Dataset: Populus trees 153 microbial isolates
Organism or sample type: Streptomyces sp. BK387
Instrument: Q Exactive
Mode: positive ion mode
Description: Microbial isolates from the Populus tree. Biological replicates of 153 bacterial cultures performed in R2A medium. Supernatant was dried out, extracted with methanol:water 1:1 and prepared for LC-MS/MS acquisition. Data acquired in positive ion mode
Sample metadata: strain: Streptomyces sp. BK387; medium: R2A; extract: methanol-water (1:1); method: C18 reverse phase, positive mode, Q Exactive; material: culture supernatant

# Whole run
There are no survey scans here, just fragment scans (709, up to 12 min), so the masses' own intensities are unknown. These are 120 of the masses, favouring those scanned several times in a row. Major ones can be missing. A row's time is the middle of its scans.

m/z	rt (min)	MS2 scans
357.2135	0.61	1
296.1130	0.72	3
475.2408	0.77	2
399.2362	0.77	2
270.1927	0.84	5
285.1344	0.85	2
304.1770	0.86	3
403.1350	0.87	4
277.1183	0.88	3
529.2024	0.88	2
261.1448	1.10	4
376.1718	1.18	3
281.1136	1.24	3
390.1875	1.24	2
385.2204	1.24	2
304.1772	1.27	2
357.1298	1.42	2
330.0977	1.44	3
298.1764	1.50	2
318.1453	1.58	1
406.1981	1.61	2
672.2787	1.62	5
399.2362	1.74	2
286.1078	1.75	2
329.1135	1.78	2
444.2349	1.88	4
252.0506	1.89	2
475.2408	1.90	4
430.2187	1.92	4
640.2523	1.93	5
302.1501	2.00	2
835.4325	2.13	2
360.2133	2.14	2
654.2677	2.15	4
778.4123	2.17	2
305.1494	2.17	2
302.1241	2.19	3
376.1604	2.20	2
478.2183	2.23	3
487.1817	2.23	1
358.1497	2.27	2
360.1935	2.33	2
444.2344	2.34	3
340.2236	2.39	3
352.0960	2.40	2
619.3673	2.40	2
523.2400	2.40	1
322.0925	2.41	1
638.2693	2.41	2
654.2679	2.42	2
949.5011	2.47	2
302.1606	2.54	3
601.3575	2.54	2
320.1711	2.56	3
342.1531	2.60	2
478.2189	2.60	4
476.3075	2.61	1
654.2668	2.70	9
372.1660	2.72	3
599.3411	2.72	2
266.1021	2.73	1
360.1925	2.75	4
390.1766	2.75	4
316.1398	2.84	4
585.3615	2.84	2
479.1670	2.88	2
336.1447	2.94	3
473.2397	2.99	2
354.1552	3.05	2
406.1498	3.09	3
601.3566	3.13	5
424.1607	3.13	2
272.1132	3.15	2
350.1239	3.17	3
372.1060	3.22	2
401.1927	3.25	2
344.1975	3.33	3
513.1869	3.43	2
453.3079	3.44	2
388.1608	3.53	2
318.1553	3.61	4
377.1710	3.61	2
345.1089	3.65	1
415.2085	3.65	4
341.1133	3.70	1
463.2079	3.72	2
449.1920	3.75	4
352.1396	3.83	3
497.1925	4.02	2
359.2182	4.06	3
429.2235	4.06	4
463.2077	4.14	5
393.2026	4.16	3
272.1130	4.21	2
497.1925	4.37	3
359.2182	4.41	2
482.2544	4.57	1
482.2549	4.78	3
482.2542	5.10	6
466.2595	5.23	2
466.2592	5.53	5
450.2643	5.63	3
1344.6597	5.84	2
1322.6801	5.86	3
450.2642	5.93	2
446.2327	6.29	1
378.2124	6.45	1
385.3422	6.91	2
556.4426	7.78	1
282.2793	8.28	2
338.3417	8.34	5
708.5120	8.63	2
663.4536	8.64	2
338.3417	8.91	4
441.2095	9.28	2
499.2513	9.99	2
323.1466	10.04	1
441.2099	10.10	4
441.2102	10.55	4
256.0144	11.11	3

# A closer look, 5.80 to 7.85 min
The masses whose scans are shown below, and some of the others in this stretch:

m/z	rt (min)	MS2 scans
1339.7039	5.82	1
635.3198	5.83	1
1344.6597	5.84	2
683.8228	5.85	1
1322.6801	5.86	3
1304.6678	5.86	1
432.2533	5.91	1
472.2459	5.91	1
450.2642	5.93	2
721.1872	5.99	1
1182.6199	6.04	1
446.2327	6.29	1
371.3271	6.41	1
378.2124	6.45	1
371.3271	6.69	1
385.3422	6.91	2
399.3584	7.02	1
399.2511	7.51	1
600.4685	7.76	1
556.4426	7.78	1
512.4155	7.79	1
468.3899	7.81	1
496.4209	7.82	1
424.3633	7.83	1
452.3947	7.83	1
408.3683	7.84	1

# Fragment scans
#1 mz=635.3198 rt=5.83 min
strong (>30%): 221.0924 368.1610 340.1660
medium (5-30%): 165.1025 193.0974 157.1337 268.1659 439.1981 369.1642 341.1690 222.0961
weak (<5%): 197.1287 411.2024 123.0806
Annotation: Small ions: 165.1025 C9H13N2O+, 157.1337 C8H17N2O+. Formula: undetermined. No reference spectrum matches.

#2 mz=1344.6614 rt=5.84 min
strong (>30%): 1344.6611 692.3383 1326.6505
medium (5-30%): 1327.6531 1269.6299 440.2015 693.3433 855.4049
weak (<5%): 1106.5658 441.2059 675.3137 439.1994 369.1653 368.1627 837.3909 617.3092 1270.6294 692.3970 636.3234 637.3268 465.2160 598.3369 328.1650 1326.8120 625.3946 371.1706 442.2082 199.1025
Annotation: Precursor loses H2O to 1326.6505, C2H5NO2 to 1269.6299. Formula: undetermined. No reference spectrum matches.

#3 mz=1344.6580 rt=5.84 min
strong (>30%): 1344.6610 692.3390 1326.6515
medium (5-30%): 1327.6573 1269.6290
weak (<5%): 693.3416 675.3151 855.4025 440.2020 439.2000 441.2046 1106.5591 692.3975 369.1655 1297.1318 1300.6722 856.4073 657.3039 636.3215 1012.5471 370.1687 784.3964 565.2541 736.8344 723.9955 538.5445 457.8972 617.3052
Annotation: Precursor loses H2O to 1326.6515, C2H5NO2 to 1269.6290. Formula: undetermined. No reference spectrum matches.

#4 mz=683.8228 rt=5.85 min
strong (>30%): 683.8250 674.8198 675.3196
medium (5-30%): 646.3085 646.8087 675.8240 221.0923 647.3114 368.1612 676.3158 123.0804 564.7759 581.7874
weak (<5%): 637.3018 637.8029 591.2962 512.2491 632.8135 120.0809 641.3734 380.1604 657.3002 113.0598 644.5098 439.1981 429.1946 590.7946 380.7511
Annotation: Small ions: 123.0804 C8H11O+, 120.0809 C8H10N+, 113.0598 C6H9O2+. Formula: undetermined. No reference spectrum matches.

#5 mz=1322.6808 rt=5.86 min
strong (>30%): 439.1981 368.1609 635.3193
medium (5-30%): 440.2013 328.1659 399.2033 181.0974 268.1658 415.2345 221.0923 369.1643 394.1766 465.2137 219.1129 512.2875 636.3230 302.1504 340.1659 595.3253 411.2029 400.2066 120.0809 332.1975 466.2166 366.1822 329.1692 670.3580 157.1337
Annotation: Small ions: 157.1337 C8H17N2O+, 120.0809 C8H10N+. Formula: undetermined. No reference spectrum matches.

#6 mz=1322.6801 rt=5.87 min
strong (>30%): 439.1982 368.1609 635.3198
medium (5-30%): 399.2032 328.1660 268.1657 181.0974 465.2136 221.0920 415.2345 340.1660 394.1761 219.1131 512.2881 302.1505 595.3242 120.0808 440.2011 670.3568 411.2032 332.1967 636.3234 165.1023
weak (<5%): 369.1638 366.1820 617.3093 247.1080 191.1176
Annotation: Small ions: 165.1023 C9H13N2O+, 120.0808 C8H10N+. Formula: undetermined. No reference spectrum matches.

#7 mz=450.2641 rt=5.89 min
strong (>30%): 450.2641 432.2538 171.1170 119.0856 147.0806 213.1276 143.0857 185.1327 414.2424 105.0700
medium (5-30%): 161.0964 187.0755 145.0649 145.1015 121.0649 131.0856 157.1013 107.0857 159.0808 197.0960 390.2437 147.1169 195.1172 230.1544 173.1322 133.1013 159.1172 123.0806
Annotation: Ion formula C28H36NO4+; adduct and structure open. Estimated probability 0.99.
Peak assignments: 450.2641 precursor; 432.2538 C28H34NO3+ loss of H2O; 414.2424 C28H32NO2+ loss of 2 H2O; 390.2437 C26H32NO2+ loss of C2H4O2; 230.1544 C15H20NO+; 213.1276 C15H17O+; 197.0960 C14H13O+; 195.1172 C15H15+; 187.0755 C12H11O2+; 185.1327 C14H17+; 173.1322 C13H17+; 171.1170 C13H15+; 161.0964 C11H13O+; 159.1172 C12H15+; 159.0808 C11H11O+; 157.1013 C12H13+; 147.1169 C11H15+; 147.0806 C10H11O+; 145.1015 C11H13+; 145.0649 C10H9O+; 143.0857 C11H11+; 133.1013 C10H13+; 131.0856 C10H11+; 123.0806 C8H11O+; 121.0649 C8H9O+; 119.0856 C9H11+; 107.0857 C8H11+; 105.0700 C8H9+

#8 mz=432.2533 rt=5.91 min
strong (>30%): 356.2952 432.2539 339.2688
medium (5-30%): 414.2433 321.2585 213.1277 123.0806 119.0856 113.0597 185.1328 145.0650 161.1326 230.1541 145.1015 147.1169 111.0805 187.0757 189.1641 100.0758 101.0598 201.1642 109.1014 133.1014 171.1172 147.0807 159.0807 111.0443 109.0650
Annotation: Ion formula C28H34NO3+; adduct and structure open. This ion alone may not settle the call.

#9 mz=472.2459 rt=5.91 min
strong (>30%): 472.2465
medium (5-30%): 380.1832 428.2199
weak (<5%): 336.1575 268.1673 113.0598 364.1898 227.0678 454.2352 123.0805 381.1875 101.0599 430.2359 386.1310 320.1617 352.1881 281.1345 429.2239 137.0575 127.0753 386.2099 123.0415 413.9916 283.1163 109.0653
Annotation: Ion formula C28H35NNaO4+; adduct and structure open. This ion alone may not settle the call. Estimated probability 0.97.
Peak assignments: 472.2465 precursor; 454.2352 C28H33NNaO3+ loss of H2O; 430.2359 C26H33NNaO3+ loss of C2H2O; 428.2199 C26H31NNaO3+ loss of C2H4O; 386.2099 C24H29NNaO2+ loss of C4H6O2; 380.1832 C21H27NNaO4+ loss of C7H8; 352.1881 C20H27NNaO3+; 336.1575 C19H23NNaO3+; 320.1617 C19H23NNaO2+; 268.1673 C16H23NNaO+; 227.0678 C12H12NaO3+; 137.0575 C6H10NaO2+; 127.0753 C7H11O2+; 123.0805 C8H11O+; 123.0415 C5H8NaO2+; 113.0598 C6H9O2+; 109.0653 C7H9O+; 101.0599 C5H9O2+

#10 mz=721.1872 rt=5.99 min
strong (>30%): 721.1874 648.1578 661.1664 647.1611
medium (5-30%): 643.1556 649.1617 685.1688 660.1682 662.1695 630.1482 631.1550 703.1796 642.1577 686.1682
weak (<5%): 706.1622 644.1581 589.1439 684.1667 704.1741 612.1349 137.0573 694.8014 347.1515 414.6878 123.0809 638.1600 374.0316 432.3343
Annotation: Precursor loses C2H4O2 to 661.1664. Formula: undetermined. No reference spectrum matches.

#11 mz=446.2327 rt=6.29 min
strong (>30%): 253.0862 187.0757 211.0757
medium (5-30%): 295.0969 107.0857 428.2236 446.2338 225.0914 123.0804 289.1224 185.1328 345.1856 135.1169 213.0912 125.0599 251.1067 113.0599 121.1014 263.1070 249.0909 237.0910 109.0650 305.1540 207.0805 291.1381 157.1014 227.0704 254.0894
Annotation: Ion formula probably C28H32NO4+. Estimated probability 0.89.
Peak assignments: 446.2338 precursor; 428.2236 C28H30NO3+ loss of H2O; 345.1856 C24H25O2+; 305.1540 C21H21O2+; 295.0969 C18H15O4+; 291.1381 C20H19O2+; 289.1224 C20H17O2+; 263.1070 C18H15O2+; 253.0862 C16H13O3+; 251.1067 C17H15O2+; 249.0909 C17H13O2+; 237.0910 C16H13O2+; 227.0704 C14H11O3+; 225.0914 C15H13O2+; 213.0912 C14H13O2+; 211.0757 C14H11O2+; 207.0805 C15H11O+; 187.0757 C12H11O2+; 185.1328 C14H17+; 157.1014 C12H13+; 135.1169 C10H15+; 125.0599 C7H9O2+; 123.0804 C8H11O+; 121.1014 C9H13+; 113.0599 C6H9O2+; 109.0650 C7H9O+; 107.0857 C8H11+

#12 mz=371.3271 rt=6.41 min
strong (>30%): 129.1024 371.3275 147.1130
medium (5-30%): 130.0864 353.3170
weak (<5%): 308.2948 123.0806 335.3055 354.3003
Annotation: Ion formula C21H43N2O3+; adduct and structure open. Estimated probability 1.00. Likely class: Carboxylic acids and derivatives.
Peak assignments: 371.3275 precursor; 353.3170 C21H41N2O2+ loss of H2O; 335.3055 C21H39N2O+ loss of 2 H2O; 308.2948 C20H38NO+ loss of CH5NO2; 147.1130 C6H15N2O2+; 130.0864 C6H12NO2+; 129.1024 C6H13N2O+; 123.0806 C8H11O+

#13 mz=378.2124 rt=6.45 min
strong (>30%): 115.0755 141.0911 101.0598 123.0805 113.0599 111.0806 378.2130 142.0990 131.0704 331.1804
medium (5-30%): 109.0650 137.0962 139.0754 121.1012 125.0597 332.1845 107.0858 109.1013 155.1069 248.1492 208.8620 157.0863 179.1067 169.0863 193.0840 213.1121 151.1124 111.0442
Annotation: Ion formula probably C17H32NO8+. Estimated probability 0.58.
Peak assignments: 378.2130 precursor; 248.1492 C11H22NO5+; 213.1121 C11H17O4+; 179.1067 C11H15O2+; 169.0863 C9H13O3+; 157.0863 C8H13O3+; 155.1069 C9H15O2+; 151.1124 C10H15O+; 141.0911 C8H13O2+; 139.0754 C8H11O2+; 137.0962 C9H13O+; 131.0704 C6H11O3+; 125.0597 C7H9O2+; 123.0805 C8H11O+; 121.1012 C9H13+; 115.0755 C6H11O2+; 113.0599 C6H9O2+; 111.0806 C7H11O+; 111.0442 C6H7O2+; 109.1013 C8H13+; 109.0650 C7H9O+; 107.0858 C8H11+; 101.0598 C5H9O2+

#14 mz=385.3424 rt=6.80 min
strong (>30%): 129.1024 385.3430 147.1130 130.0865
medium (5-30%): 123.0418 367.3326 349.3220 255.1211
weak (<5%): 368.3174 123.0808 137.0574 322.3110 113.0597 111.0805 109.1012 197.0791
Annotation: Likely Lys-C16:0, CCCCCCCCCCCCCCCC(=O)NC(CCCCN)C(=O)O or a close isomer (C22H44N2O3, [M+H]+). Estimated probability 0.72. Likely class: Carboxylic acids and derivatives.
Chance of each structure for C22H44N2O3 [M+H]+: 0.20 Lys-C16:0, CCCCCCCCCCCCCCCC(=O)NC(CCCCN)C(=O)O; 0.80 none of these
Peak assignments: 385.3430 precursor; 368.3174 C22H42NO3+ loss of NH3; 367.3326 C22H43N2O2+ loss of H2O; 349.3220 C22H41N2O+ loss of 2 H2O; 147.1130 C6H15N2O2+; 130.0865 C6H12NO2+; 129.1024 C6H13N2O+; 123.0808 C8H11O+

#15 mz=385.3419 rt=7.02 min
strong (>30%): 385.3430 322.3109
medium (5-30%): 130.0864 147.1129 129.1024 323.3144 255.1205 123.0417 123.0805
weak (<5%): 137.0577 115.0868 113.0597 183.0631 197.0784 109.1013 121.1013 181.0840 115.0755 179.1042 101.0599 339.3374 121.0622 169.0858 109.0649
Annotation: C22H45N2O3+; most likely C22H44N2O3 as [M+H]+. No structure assigned. Estimated probability 0.97. Likely class: Carboxylic acids and derivatives.
Chance of each structure for C22H44N2O3 [M+H]+: 0.09 2-amino-6-(hexadecanoylamino)hexanoic acid, CCCCCCCCCCCCCCCC(=O)NCCCCC(N)C(=O)O; 0.04 Lys-C16:0, CCCCCCCCCCCCCCCC(=O)NC(CCCCN)C(=O)O; 0.87 none of these
Peak assignments: 385.3430 precursor; 322.3109 C21H40NO+ loss of CH5NO2; 147.1129 C6H15N2O2+; 130.0864 C6H12NO2+; 129.1024 C6H13N2O+; 123.0805 C8H11O+; 115.0868 C5H11N2O+; 113.0597 C6H9O2+; 109.1013 C8H13+

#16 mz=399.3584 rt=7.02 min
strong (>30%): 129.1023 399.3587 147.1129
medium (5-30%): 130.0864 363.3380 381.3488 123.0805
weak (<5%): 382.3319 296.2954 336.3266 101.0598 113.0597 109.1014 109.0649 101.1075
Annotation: C23H47N2O3+; most likely C23H46N2O3 as [M+H]+. No structure assigned. Estimated probability 0.99. Likely class: Carboxylic acids and derivatives.
Peak assignments: 399.3587 precursor; 382.3319 C23H44NO3+ loss of NH3; 381.3488 C23H45N2O2+ loss of H2O; 363.3380 C23H43N2O+ loss of 2 H2O; 147.1129 C6H15N2O2+; 130.0864 C6H12NO2+; 129.1023 C6H13N2O+; 123.0805 C8H11O+

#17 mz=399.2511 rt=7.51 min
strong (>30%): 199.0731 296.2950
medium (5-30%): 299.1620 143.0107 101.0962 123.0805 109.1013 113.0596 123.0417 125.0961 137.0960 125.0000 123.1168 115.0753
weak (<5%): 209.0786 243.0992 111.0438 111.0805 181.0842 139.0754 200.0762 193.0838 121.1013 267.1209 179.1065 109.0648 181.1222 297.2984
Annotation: [M+H]+ of C18H39O7P, probably Tri(butoxyethyl)phosphate, CCCCOCCOP(=O)(OCCOCCCC)OCCOCCCC. Estimated probability 0.90. Likely class: Organic phosphoric acids and derivatives.
Chance of each structure for C18H39O7P [M+H]+: 0.90 Tri(butoxyethyl)phosphate, CCCCOCCOP(=O)(OCCOCCCC)OCCOCCCC; 0.10 none of these
Peak assignments: 299.1620 C12H28O6P+ (*OP(=O)(OCCOCCCC)OCCOCCCC); 243.0992 C8H20O6P+; 199.0731 C6H16O5P+; 143.0107 C2H8O5P+; 139.0754 C8H11O2+; 137.0960 C9H13O+; 125.0961 C8H13O+; 125.0000 C2H6O4P+; 123.1168 C9H15+; 123.0805 C8H11O+; 115.0753 C6H11O2+; 113.0596 C6H9O2+; 111.0805 C7H11O+; 111.0438 C6H7O2+; 109.1013 C8H13+; 101.0962 C6H13O+ (*CCOCCCC)

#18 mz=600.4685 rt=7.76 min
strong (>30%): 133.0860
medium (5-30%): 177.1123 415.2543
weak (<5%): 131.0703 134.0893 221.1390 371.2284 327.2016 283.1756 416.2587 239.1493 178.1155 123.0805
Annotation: Likely Polidocanol, CCCCCCCCCCCCOCCOCCOCCOCCOCCOCCOCCOCCOCCO or a close isomer (C30H62O10, [M+NH4]+). Estimated probability 0.76. Likely class: Organooxygen compounds.
Peak assignments: 415.2543 C18H39O10+; 221.1390 C10H21O5+; 177.1123 C8H17O4+; 133.0860 C6H13O3+; 131.0703 C6H11O3+

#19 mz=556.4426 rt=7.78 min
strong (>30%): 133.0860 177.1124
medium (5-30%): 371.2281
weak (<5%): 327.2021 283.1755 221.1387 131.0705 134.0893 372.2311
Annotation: Tentatively Octaethylene glycol monododecyl ether, CCCCCCCCCCCCOCCOCCOCCOCCOCCOCCOCCOCCO or a related isomer (C28H58O9, [M+NH4]+). Estimated probability 0.68. Likely class: Organooxygen compounds.
Peak assignments: 371.2281 C16H35O9+; 327.2021 C14H31O8+; 283.1755 C12H27O7+; 221.1387 C10H21O5+; 177.1124 C8H17O4+; 133.0860 C6H13O3+

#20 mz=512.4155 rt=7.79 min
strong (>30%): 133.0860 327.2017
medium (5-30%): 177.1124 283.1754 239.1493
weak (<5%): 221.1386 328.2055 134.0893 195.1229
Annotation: C26H58NO8+; most likely C26H54O8 as [M+NH4]+. No structure assigned. Estimated probability 0.96. Likely class: Organooxygen compounds.
Chance of each structure for C26H54O8 [M+NH4]+: 0.38 Dodecylheptaglycol, CCCCCCCCCCCCOCCOCCOCCOCCOCCOCCOCCO; 0.04 CCCCCCCCCCC(C)OCCOCCOCCOCCOCCOCCOCCO (in silico); 0.04 CCCCCCCC(CCCC)OCCOCCOCCOCCOCCOCCOCCO; 0.54 none of these
Peak assignments: 327.2017 C14H31O8+; 283.1754 C12H27O7+; 239.1493 C10H23O6+; 221.1386 C10H21O5+; 177.1124 C8H17O4+; 133.0860 C6H13O3+

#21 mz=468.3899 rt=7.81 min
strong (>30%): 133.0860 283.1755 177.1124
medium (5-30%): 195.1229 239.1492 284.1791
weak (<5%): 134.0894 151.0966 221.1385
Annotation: C24H54NO7+; most likely C24H50O7 as [M+NH4]+. No structure assigned. Estimated probability 0.96. Likely class: Organooxygen compounds.
Peak assignments: 283.1755 C12H27O7+; 239.1492 C10H23O6+; 195.1229 C8H19O5+

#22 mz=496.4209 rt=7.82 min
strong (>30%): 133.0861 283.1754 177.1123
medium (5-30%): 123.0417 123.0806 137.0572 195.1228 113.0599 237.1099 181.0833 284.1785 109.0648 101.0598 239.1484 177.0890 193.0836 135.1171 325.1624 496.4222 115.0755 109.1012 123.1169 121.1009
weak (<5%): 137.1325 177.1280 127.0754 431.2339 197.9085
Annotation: C26H58NO7+; most likely C26H54O7 as [M+NH4]+. No structure assigned. Estimated probability 0.87. Likely class: Organooxygen compounds.
Chance of each structure for C26H54O7 [M+NH4]+: 0.43 3,6,9,12,15,18-Hexaoxadotriacontan-1-ol, CCCCCCCCCCCCCCOCCOCCOCCOCCOCCOCCO; 0.07 CCCCCCCCCCCCC(C)OCCOCCOCCOCCOCCOCCO (in silico); 0.50 none of these
Peak assignments: 496.4222 precursor; 283.1754 C12H27O7+; 239.1484 C10H23O6+; 195.1228 C8H19O5+; 177.1280 C12H17O+; 137.1325 C10H17+; 135.1171 C10H15+; 127.0754 C7H11O2+; 123.1169 C9H15+; 123.0806 C8H11O+; 121.1009 C9H13+; 115.0755 C6H11O2+; 113.0599 C6H9O2+; 109.1012 C8H13+; 109.0648 C7H9O+; 101.0598 C5H9O2+

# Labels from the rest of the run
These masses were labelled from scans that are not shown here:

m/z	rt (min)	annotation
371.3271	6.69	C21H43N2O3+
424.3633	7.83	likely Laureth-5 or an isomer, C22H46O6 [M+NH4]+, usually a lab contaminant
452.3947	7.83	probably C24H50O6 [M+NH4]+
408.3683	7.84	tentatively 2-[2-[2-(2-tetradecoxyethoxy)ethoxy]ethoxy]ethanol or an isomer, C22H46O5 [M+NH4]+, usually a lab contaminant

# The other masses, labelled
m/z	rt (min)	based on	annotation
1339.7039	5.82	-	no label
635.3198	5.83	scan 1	no label
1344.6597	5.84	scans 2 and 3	no label
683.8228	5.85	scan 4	no label
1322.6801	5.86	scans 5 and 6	no label
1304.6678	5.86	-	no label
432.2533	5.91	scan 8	probably C28H34NO3+
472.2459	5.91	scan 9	probably C28H35NNaO4+
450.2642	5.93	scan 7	C28H36NO4+
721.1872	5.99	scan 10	no label
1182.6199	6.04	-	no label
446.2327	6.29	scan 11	tentatively C28H32NO4+
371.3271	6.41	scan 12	C21H43N2O3+
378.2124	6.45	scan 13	tentatively C17H32NO8+
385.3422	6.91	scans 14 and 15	likely Lys-C16:0 or an isomer, C22H44N2O3 [M+H]+
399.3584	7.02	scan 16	probably C23H46N2O3 [M+H]+
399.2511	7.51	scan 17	likely Tri(butoxyethyl)phosphate, C18H39O7P [M+H]+, usually a lab contaminant
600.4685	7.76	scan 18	likely Polidocanol or an isomer, C30H62O10 [M+NH4]+, usually a lab contaminant
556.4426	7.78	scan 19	tentatively Octaethylene glycol monododecyl ether or an isomer, C28H58O9 [M+NH4]+, usually a lab contaminant
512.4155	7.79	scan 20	probably C26H54O8 [M+NH4]+, in a PEG-type series, so probably a contaminant
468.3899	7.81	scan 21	probably C24H50O7 [M+NH4]+, in a PEG-type series, so probably a contaminant
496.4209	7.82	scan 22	probably C26H54O7 [M+NH4]+